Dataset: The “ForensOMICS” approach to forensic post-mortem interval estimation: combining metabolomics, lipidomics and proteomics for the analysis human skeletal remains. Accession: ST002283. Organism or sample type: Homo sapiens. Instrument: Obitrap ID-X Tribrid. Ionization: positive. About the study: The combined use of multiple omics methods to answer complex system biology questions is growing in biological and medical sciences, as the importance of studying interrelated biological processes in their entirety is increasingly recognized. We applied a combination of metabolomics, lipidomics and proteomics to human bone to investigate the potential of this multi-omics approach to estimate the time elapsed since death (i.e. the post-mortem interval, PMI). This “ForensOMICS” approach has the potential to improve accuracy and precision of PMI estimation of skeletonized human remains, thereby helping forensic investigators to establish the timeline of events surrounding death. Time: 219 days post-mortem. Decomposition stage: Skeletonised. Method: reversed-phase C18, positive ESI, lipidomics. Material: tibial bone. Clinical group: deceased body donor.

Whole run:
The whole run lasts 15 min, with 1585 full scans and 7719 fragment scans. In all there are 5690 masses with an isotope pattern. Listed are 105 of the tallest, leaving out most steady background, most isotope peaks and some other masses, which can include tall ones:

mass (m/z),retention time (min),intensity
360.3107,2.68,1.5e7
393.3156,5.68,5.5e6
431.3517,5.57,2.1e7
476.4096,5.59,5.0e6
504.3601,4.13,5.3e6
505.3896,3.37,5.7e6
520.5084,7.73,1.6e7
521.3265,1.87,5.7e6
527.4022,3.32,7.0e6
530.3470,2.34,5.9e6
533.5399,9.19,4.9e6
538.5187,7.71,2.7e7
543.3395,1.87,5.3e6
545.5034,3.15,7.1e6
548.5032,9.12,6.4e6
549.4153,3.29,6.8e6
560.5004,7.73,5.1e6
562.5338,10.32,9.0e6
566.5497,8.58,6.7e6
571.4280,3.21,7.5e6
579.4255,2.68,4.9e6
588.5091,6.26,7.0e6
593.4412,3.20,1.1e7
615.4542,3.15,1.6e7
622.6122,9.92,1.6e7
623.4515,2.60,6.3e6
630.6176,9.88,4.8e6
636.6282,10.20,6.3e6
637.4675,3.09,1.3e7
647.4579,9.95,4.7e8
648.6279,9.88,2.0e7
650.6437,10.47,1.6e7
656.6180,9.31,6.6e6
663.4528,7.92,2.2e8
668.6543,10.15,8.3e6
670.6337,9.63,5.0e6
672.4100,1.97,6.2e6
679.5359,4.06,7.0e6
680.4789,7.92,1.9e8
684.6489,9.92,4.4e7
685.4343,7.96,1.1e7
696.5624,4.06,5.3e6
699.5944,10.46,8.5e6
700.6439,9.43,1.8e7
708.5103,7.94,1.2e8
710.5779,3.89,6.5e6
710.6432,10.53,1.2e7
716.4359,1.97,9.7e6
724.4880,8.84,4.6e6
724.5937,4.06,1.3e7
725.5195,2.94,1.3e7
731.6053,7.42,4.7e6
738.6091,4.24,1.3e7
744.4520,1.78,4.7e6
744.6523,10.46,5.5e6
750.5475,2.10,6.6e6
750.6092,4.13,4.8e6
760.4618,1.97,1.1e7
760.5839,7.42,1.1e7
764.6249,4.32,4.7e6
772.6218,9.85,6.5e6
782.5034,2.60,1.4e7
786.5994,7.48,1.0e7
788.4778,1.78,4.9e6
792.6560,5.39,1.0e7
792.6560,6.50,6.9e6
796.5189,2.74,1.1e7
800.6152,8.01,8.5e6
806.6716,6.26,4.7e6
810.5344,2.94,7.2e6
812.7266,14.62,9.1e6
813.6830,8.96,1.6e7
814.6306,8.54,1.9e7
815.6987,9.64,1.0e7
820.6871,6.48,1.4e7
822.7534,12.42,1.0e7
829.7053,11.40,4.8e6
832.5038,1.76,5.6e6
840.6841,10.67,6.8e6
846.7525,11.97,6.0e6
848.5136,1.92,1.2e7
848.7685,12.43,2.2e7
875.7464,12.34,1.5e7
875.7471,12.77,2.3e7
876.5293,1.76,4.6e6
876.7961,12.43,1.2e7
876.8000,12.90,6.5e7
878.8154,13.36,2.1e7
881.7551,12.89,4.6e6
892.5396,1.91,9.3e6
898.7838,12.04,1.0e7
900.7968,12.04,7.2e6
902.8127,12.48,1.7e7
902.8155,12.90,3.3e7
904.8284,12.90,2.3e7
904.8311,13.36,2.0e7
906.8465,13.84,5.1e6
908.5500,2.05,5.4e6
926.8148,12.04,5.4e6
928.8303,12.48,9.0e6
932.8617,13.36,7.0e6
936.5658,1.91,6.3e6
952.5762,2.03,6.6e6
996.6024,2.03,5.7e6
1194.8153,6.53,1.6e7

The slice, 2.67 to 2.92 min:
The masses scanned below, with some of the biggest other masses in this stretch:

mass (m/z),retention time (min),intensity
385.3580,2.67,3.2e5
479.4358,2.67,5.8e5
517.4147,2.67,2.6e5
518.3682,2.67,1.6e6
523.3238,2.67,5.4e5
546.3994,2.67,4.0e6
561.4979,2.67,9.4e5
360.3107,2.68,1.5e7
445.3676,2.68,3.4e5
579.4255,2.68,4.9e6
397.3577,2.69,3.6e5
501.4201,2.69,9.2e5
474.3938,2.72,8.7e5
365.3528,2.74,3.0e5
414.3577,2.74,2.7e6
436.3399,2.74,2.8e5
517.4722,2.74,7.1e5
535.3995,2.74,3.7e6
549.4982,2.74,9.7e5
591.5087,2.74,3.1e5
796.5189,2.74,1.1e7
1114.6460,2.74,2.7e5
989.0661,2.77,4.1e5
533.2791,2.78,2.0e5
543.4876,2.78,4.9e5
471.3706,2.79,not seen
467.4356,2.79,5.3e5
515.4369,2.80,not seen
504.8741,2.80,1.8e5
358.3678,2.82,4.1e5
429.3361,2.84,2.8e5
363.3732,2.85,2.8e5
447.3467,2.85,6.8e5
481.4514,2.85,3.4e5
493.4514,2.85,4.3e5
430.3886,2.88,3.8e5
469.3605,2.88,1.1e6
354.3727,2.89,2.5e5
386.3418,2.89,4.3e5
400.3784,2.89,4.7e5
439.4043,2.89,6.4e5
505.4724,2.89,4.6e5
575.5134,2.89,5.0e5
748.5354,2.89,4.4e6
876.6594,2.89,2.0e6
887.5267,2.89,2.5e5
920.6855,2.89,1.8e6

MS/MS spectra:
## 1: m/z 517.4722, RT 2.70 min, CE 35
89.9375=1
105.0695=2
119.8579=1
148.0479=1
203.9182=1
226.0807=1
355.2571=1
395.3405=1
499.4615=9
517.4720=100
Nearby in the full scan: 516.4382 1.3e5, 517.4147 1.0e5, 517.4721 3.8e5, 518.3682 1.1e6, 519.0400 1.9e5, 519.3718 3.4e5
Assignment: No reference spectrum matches. Candidate ion formulas, none certain: C33H61N2O2+, score 0.91. If right, neutral C33H60N2O2, [M+H]+. Assuming C33H61N2O2+: peaks explained: 499.4615 C33H59N2O+, 105.0695 C8H9+. Neutral losses: H2O to 499.4615.

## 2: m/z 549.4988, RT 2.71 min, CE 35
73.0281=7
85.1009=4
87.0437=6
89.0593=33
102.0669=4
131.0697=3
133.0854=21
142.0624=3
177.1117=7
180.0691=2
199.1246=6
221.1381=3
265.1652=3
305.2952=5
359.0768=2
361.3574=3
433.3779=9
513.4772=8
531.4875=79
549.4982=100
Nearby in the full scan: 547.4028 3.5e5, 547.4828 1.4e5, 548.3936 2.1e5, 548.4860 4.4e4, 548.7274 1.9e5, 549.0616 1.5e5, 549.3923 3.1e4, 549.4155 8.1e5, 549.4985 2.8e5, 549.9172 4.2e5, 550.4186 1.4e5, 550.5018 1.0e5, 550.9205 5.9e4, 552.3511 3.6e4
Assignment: Tentative composition C34H65N2O3+. (p = 0.53) The spectrum may be mixed.
Structure candidates for C34H64N2O3 [M+H]+, most likely first:
  CCCCCCCCCCCCC(O)C1CCC(C(O)CCCCCCCCCCCCc2ccnn2C)O1 40%
  not listed 60%
Assigned peaks:
  73.0281 C3H5O2+
  85.1009 C6H13+
  87.0437 C4H7O2+
  305.2952 C20H37N2+
  361.3574 C24H45N2+
  433.3779 C27H49N2O2+
  513.4772 C34H61N2O+ loss of 2 H2O
  531.4875 C34H63N2O2+ loss of H2O
  549.4982 C34H65N2O3+ precursor

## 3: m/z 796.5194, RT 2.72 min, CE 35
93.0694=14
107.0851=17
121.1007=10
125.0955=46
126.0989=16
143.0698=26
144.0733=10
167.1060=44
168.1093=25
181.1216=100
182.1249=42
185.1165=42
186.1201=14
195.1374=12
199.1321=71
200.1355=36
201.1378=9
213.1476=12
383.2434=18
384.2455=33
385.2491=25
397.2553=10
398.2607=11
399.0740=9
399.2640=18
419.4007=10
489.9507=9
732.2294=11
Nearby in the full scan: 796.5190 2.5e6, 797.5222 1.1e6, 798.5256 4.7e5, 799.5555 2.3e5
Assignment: [M+NH4]+ of C43H70O12; probably Trinactin, CCC1CC2CCC(O2)C(C)C(=O)OC(CC)CC2CCC(O2)C(C)C(=O)OC(CC)CC2CCC(O2)C(C)C(=O)OC(C)CC2CCC(O2)C(C)C(=O)O1 or a near isomer. (p = 0.82).
Structure candidates for C43H70O12 [M+NH4]+, most likely first:
  Trinactin, CCC1CC2CCC(O2)C(C)C(=O)OC(CC)CC2CCC(O2)C(C)C(=O)OC(CC)CC2CCC(O2)C(C)C(=O)OC(C)CC2CCC(O2)C(C)C(=O)O1 35%
  CCC1CC2CCC(O2)C(C)C(=O)OC(C)CC2CCC(O2)C(C)C(=O)OC(C(C)C)CC2CCC(O2)C(C)C(=O)OC(C)CC2CCC(O2)C(C)C(=O)O1 23%
  not listed 42%
Assigned peaks:
  93.0694 C7H9+
  107.0851 C8H11+
  121.1007 C9H13+
  125.0955 C8H13O+
  143.0698 C7H11O3+
  167.1060 C10H15O2+
  181.1216 C11H17O2+
  185.1165 C10H17O3+
  195.1374 C12H19O2+
  199.1321 C11H19O3+
  213.1476 C12H21O3+
  383.2434 C24H33NO3+•

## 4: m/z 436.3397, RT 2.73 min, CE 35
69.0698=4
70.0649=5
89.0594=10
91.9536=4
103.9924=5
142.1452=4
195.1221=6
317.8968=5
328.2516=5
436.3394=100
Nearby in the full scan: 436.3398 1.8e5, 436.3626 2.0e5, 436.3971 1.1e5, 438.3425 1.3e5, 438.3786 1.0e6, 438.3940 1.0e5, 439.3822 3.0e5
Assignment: C24H47NNaO4+; most likely C24H47NO4 as [M+Na]+. No structure assigned. (p = 0.92). Likely class: Carboxylic acids and derivatives. This ion alone may not settle the call.
Assigned peaks:
  69.0698 C5H9+
  70.0649 C4H8N+
  436.3394 C24H47NNaO4+ precursor

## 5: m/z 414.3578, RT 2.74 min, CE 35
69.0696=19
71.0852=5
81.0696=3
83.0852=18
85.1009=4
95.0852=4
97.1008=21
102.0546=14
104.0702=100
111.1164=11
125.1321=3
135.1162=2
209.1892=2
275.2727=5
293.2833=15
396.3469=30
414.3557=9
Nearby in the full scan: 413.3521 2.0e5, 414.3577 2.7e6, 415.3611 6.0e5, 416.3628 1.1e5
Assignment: Comes out with scan 4, and together they fit one molecule, C24H47NO4, as [M+Na]+ there and [M+H]+ here. That would make the ion C24H48NO4+.
Assigned peaks:
  69.0696 C5H9+
  71.0852 C5H11+
  83.0852 C6H11+
  95.0852 C7H11+
  97.1008 C7H13+
  102.0546 C4H8NO2+
  104.0702 C4H10NO2+
  111.1164 C8H15+
  293.2833 C20H37O+
  396.3469 C24H46NO3+ loss of H2O
  414.3557 C24H48NO4+ precursor

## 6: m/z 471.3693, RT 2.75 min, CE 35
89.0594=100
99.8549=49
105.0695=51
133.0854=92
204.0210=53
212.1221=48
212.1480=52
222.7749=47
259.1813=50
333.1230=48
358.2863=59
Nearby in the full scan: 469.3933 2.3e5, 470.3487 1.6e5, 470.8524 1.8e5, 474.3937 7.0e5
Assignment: Tentative composition C27H51O6+. This scan alone may not settle the call.

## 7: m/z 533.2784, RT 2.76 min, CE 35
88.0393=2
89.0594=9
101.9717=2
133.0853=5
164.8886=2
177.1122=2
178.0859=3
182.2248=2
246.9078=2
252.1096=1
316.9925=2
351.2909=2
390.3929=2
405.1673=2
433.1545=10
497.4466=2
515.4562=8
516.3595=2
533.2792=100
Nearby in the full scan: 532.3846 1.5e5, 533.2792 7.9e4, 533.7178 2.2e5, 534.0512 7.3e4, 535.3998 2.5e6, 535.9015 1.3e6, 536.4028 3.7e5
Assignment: C35H37N2O3+; most likely C35H36N2O3 as [M+H]+. No structure assigned. (p = 0.81) Likely class: Benzopyrans. This scan alone may not settle the call. The spectrum may be mixed.
Structure candidates for C35H36N2O3 [M+H]+, most likely first:
  2-Anilino-3-methyl-6-(dibutylamino)fluoran, CCCCN(CCCC)c1ccc2c(c1)Oc1cc(C)c(Nc3ccccc3)cc1C21OC(=O)c2ccccc21 22%
  CCCCCCN(CC)c1ccc2c(c1)Oc1cc(C)c(Nc3ccccc3)cc1C21OC(=O)c2ccccc21 8%
  CCCCN(CCCC)c1ccc2c(c1)Oc1cc(Nc3ccccc3)c(C)cc1C21OC(=O)c2ccccc21 3%
  CCCCN(CCCC)c1ccc2c(c1)C1(OC(=O)c3ccccc31)c1cc(Nc3ccccc3)c(C)cc1O2 3%
  not listed 64%
Assigned peaks:
  88.0393 C3H6NO2+
  178.0859 C10H12NO2+
  433.1545 C28H21N2O3+
  533.2792 C35H37N2O3+ precursor

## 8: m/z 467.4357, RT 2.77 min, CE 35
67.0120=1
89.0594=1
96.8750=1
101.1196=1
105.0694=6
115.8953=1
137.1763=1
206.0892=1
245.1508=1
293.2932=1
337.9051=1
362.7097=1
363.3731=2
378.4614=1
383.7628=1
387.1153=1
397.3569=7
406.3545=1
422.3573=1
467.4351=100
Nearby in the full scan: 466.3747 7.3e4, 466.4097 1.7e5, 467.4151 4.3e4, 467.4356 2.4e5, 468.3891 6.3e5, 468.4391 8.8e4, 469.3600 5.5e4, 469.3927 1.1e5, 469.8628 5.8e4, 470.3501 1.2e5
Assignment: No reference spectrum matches. Formula: undetermined. Low-mass fragments fit 105.0694 C8H9+, 89.0594 C4H9O2+. Commonly read as 89.0594 (polyethylene glycol unit), though other structures fit.

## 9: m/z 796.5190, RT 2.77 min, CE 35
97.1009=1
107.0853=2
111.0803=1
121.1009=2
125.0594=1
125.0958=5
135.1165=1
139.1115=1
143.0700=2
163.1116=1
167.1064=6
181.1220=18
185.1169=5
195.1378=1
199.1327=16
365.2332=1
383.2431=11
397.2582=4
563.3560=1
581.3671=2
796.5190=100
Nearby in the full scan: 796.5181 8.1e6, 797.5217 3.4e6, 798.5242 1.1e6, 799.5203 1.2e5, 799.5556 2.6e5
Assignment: The ion is C43H74NO12+. (p = 1.00). Likely class: Macrolides and analogues.
Assigned peaks:
  97.1009 C7H13+
  107.0853 C8H11+
  111.0803 C7H11O+
  121.1009 C9H13+
  125.0594 C7H9O2+
  125.0958 C8H13O+
  135.1165 C10H15+
  139.1115 C9H15O+
  143.0700 C7H11O3+
  163.1116 C11H15O+
  167.1064 C10H15O2+
  181.1220 C11H17O2+
  185.1169 C10H17O3+
  199.1327 C11H19O3+
  383.2431 C24H33NO3+•
  397.2582 C22H37O6+
  581.3671 C32H53O9+
  796.5190 C43H74NO12+ precursor

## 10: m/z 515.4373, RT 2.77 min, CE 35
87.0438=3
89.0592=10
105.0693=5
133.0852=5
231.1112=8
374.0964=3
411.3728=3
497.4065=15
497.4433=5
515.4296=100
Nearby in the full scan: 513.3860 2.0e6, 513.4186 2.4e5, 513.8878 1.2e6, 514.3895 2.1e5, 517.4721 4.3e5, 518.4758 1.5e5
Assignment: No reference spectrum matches. Formula: undetermined. Low-mass fragments fit 105.0693 C8H9+, 89.0592 C4H9O2+, 87.0438 C4H7O2+. Commonly read as 89.0592 (polyethylene glycol unit), though other structures fit.

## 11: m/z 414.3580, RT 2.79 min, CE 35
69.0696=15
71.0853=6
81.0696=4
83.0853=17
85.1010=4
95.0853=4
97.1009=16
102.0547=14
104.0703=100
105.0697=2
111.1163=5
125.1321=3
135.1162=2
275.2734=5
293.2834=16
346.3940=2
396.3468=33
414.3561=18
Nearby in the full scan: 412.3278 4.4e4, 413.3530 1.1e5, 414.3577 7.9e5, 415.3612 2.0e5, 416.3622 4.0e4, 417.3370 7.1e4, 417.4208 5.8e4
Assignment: Elutes with scan 4, and the two masses fit one molecule, C24H47NO4, as [M+Na]+ there and [M+H]+ here. So this ion is probably C24H48NO4+.
Assigned peaks:
  69.0696 C5H9+
  71.0853 C5H11+
  83.0853 C6H11+
  85.1010 C6H13+
  95.0853 C7H11+
  97.1009 C7H13+
  102.0547 C4H8NO2+
  104.0703 C4H10NO2+
  111.1163 C8H15+
  293.2834 C20H37O+
  396.3468 C24H46NO3+ loss of H2O
  414.3561 C24H48NO4+ precursor

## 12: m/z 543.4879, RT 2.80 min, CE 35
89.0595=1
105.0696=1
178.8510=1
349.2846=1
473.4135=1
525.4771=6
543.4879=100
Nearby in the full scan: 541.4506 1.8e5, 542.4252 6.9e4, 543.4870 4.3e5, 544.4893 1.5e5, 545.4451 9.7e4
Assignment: Tentative composition C35H63N2O2+. This scan alone may not settle the call. (p = 0.72).
Assigned peaks:
  105.0696 C8H9+
  349.2846 C21H37N2O2+
  525.4771 C35H61N2O+ loss of H2O
  543.4879 C35H63N2O2+ precursor

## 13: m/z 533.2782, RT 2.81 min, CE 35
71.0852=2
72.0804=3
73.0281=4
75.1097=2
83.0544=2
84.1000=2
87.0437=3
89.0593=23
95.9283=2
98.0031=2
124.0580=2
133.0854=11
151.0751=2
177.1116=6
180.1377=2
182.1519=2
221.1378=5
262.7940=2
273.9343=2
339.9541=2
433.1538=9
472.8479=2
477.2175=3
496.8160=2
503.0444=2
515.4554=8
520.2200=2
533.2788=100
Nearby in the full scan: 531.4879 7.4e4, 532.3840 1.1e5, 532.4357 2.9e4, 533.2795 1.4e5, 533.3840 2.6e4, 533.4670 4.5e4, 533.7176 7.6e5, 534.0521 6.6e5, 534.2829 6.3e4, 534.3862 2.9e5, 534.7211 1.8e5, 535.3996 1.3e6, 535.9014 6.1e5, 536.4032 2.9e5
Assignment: C35H37N2O3+; most likely C35H36N2O3 as [M+H]+. No structure assigned. (p = 0.81) Likely class: Benzopyrans. This scan alone may not settle the call. The spectrum may be mixed.
Structure candidates for C35H36N2O3 [M+H]+, most likely first:
  2-Anilino-3-methyl-6-(dibutylamino)fluoran, CCCCN(CCCC)c1ccc2c(c1)Oc1cc(C)c(Nc3ccccc3)cc1C21OC(=O)c2ccccc21 22%
  CCCCCCN(CC)c1ccc2c(c1)Oc1cc(C)c(Nc3ccccc3)cc1C21OC(=O)c2ccccc21 8%
  CCCCN(CCCC)c1ccc2c(c1)Oc1cc(Nc3ccccc3)c(C)cc1C21OC(=O)c2ccccc21 3%
  CCCCN(CCCC)c1ccc2c(c1)C1(OC(=O)c3ccccc31)c1cc(Nc3ccccc3)c(C)cc1O2 3%
  not listed 64%
Assigned peaks:
  71.0852 C5H11+
  72.0804 C4H10N+
  73.0281 C3H5O2+
  87.0437 C4H7O2+
  151.0751 C9H11O2+
  180.1377 C11H18NO+
  433.1538 C28H21N2O3+
  477.2175 C31H29N2O3+ loss of C4H8
  533.2788 C35H37N2O3+ precursor

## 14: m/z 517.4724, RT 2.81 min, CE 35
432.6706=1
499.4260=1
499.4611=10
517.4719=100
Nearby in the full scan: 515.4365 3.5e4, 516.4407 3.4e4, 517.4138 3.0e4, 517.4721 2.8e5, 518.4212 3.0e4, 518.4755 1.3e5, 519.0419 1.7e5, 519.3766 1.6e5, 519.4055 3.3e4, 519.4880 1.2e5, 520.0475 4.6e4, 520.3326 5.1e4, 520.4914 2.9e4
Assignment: Tentative composition C33H61N2O2+. (p = 0.66).
Assigned peaks:
  499.4611 C33H59N2O+ loss of H2O
  517.4719 C33H61N2O2+ precursor

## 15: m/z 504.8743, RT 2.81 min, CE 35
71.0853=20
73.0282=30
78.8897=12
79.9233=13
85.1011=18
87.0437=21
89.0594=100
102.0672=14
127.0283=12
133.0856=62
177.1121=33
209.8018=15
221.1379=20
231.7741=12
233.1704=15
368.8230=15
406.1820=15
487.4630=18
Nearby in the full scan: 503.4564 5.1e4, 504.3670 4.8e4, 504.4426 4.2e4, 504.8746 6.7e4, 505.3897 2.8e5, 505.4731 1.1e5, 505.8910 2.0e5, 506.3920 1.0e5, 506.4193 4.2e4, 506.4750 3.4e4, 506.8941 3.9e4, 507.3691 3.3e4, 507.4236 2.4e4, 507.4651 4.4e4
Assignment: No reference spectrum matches. Formula: undetermined. Low-mass fragments fit 89.0594 C4H9O2+, 87.0437 C4H7O2+, 85.1011 C6H13+, 73.0282 C3H5O2+, 71.0853 C5H11+. Commonly read as 89.0594 (polyethylene glycol unit), though other structures fit. The spectrum may be mixed.

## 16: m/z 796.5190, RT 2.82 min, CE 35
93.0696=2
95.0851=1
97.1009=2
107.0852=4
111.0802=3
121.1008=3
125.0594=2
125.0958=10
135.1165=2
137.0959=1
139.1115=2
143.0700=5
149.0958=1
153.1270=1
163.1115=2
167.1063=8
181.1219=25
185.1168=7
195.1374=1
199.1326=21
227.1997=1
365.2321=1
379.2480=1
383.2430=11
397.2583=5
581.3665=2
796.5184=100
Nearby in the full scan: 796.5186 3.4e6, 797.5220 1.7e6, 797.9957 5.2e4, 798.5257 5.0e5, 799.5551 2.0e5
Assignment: Level 2: Trinactin | C43H70O12 | [M+NH4]+ | CCC1CC2CCC(O2)C(C)C(=O)OC(CC)CC2CCC(O2)C(C)C(=O)OC(CC)CC2CCC(O2)C(C)C(=O)OC(C)CC2CCC(O2)C(C)C(=O)O1 A positional isomer or stereoisomer could give the same spectrum. (Macrolides and analogues).
Assigned peaks:
  93.0696 C7H9+
  107.0852 C8H11+
  111.0802 C7H11O+
  121.1008 C9H13+
  125.0958 C8H13O+
  135.1165 C10H15+
  143.0700 C7H11O3+
  153.1270 C10H17O+
  163.1115 C11H15O+
  167.1063 C10H15O2+
  181.1219 C11H17O2+
  185.1168 C10H17O3+
  199.1326 C11H19O3+
  365.2321 C21H33O5+
  383.2430 C21H35O6+
  397.2583 C22H37O6+
  796.5184 C43H74NO12+ precursor

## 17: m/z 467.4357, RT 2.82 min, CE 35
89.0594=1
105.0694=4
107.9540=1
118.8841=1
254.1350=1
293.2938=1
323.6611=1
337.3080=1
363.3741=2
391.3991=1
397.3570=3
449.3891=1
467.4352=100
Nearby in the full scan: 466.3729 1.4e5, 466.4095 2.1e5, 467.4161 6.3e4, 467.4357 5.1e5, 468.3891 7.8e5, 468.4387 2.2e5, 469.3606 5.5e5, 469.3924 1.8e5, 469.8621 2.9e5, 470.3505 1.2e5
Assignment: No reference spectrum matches. Formula: undetermined. Low-mass fragments fit 105.0694 C8H9+, 89.0594 C4H9O2+. Commonly read as 89.0594 (polyethylene glycol unit), though other structures fit.

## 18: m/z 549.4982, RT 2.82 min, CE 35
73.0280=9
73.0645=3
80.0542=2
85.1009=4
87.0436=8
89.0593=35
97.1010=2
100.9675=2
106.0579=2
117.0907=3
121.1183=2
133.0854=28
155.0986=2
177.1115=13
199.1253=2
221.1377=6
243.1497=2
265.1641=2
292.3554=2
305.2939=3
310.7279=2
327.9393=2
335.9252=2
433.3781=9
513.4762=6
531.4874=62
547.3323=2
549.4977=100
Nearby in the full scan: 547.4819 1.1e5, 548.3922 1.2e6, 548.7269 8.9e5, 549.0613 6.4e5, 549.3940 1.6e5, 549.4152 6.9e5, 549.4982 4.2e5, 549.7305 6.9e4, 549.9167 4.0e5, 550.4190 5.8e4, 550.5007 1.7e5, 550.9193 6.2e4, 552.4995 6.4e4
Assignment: Tentative composition C34H65N2O3+. (p = 0.53) The spectrum may be mixed.
Structure candidates for C34H64N2O3 [M+H]+, most likely first:
  CCCCCCCCCCCCC(O)C1CCC(C(O)CCCCCCCCCCCCc2ccnn2C)O1 40%
  not listed 60%
Assigned peaks:
  73.0280 C3H5O2+
  73.0645 C4H9O+
  85.1009 C6H13+
  87.0436 C4H7O2+
  117.0907 C6H13O2+
  305.2939 C20H37N2+
  433.3781 C27H49N2O2+
  513.4762 C34H61N2O+ loss of 2 H2O
  531.4874 C34H63N2O2+ loss of H2O
  549.4977 C34H65N2O3+ precursor

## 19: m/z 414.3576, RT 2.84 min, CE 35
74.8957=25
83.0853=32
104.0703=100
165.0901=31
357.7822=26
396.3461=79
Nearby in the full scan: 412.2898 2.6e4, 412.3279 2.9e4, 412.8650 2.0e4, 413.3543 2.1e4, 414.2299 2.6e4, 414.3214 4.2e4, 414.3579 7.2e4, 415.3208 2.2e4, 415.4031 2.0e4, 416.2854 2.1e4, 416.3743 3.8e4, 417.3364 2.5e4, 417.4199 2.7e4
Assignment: Comes out with scan 4, and the two masses fit one molecule, C24H47NO4, as [M+Na]+ there and [M+H]+ here. The ion is then C24H48NO4+.
Assigned peaks:
  83.0853 C6H11+
  104.0703 C4H10NO2+
  165.0901 C10H13O2+
  396.3461 C24H46NO3+ loss of H2O

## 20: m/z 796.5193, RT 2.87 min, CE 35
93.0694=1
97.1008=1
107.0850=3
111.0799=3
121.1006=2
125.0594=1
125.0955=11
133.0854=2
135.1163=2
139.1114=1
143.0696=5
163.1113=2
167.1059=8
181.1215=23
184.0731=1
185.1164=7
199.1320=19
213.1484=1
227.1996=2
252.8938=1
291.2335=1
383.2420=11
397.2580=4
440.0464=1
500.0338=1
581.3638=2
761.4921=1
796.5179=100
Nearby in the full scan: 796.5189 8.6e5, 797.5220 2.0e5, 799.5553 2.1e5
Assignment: Formula C43H70O12, ion [M+NH4]+. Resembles Trinactin (CCC1CC2CCC(O2)C(C)C(=O)OC(CC)CC2CCC(O2)C(C)C(=O)OC(CC)CC2CCC(O2)C(C)C(=O)OC(C)CC2CCC(O2)C(C)C(=O)O1) but not peak for peak; possibly an isomer. (Phenylpropanoids and polyketides / Macrolides and analogues).
Assigned peaks:
  93.0694 C7H9+
  107.0850 C8H11+
  111.0799 C7H11O+
  121.1006 C9H13+
  125.0955 C8H13O+
  135.1163 C10H15+
  143.0696 C7H11O3+
  163.1113 C11H15O+
  167.1059 C10H15O2+
  181.1215 C11H17O2+
  185.1164 C10H17O3+
  199.1320 C11H19O3+
  383.2420 C21H35O6+
  397.2580 C22H37O6+
  796.5179 C43H74NO12+ precursor

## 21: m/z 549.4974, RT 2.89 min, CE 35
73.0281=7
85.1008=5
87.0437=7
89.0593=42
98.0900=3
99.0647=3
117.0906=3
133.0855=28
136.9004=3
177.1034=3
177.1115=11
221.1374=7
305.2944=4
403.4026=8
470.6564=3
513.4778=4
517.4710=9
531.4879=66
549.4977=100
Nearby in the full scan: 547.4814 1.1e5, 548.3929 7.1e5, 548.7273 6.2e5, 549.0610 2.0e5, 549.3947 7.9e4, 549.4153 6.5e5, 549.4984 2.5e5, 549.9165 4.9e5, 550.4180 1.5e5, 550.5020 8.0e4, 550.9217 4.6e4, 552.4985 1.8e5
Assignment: Tentative composition C34H65N2O3+. (p = 0.53) The spectrum may be mixed.
Structure candidates for C34H64N2O3 [M+H]+, most likely first:
  CCCCCCCCCCCCC(O)C1CCC(C(O)CCCCCCCCCCCCc2ccnn2C)O1 40%
  not listed 60%
Assigned peaks:
  73.0281 C3H5O2+
  85.1008 C6H13+
  87.0437 C4H7O2+
  117.0906 C6H13O2+
  305.2944 C20H37N2+
  403.4026 C27H51N2+
  513.4778 C34H61N2O+ loss of 2 H2O
  517.4710 C33H61N2O2+ loss of CH4O
  531.4879 C34H63N2O2+ loss of H2O
  549.4977 C34H65N2O3+ precursor

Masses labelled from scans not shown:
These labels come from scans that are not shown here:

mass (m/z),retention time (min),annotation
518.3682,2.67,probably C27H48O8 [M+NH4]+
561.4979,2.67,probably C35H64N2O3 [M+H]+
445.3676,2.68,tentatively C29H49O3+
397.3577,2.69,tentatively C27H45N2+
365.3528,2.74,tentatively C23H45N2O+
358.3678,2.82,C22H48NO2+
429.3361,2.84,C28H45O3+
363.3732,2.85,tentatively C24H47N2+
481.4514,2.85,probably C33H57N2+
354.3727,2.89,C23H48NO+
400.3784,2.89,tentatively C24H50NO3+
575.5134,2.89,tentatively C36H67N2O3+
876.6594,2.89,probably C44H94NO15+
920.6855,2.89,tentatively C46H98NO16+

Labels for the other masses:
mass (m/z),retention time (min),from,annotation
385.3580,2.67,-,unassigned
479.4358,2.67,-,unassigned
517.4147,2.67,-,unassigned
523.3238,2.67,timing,probably [M+Na]+ of the molecule that gives 518.3682 (C27H48O8)
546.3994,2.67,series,"likely an ethoxylated polymer, one of a series 44.026 Da apart in neutral mass"
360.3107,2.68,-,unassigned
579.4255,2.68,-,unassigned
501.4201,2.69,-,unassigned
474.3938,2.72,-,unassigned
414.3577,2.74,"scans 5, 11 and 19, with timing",probably [M+H]+ of the molecule that gives 436.3399 (C24H47NO4)
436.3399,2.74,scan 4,probably C24H47NO4 [M+Na]+
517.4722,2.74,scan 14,tentatively C33H61N2O2+
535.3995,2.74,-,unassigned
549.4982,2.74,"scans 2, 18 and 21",tentatively C34H65N2O3+ (the spectrum may be mixed)
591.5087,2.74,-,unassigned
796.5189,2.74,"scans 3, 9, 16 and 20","likely Trinactin or an isomer, C43H70O12 [M+NH4]+"
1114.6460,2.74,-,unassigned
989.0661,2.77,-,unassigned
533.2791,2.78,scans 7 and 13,probably C35H36N2O3 [M+H]+ (the spectrum may be mixed)
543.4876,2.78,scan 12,tentatively C35H63N2O2+
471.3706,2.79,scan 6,"tentatively C27H51O6+ (not in the survey scan, so doubtful)"
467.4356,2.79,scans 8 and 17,unassigned
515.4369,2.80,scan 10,unassigned
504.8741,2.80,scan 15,unassigned
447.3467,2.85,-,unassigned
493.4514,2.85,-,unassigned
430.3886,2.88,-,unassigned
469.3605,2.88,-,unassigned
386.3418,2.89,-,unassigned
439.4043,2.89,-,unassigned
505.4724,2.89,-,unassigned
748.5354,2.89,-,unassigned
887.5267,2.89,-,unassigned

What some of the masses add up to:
- At 2.67 min, 2 masses probably come from one molecule, C27H48O8: 518.3682 [M+NH4]+ and 523.3238 [M+Na]+.
- At 2.74 min, 2 masses probably come from one molecule, C24H47NO4: 436.3399 [M+Na]+ and 414.3577 [M+H]+.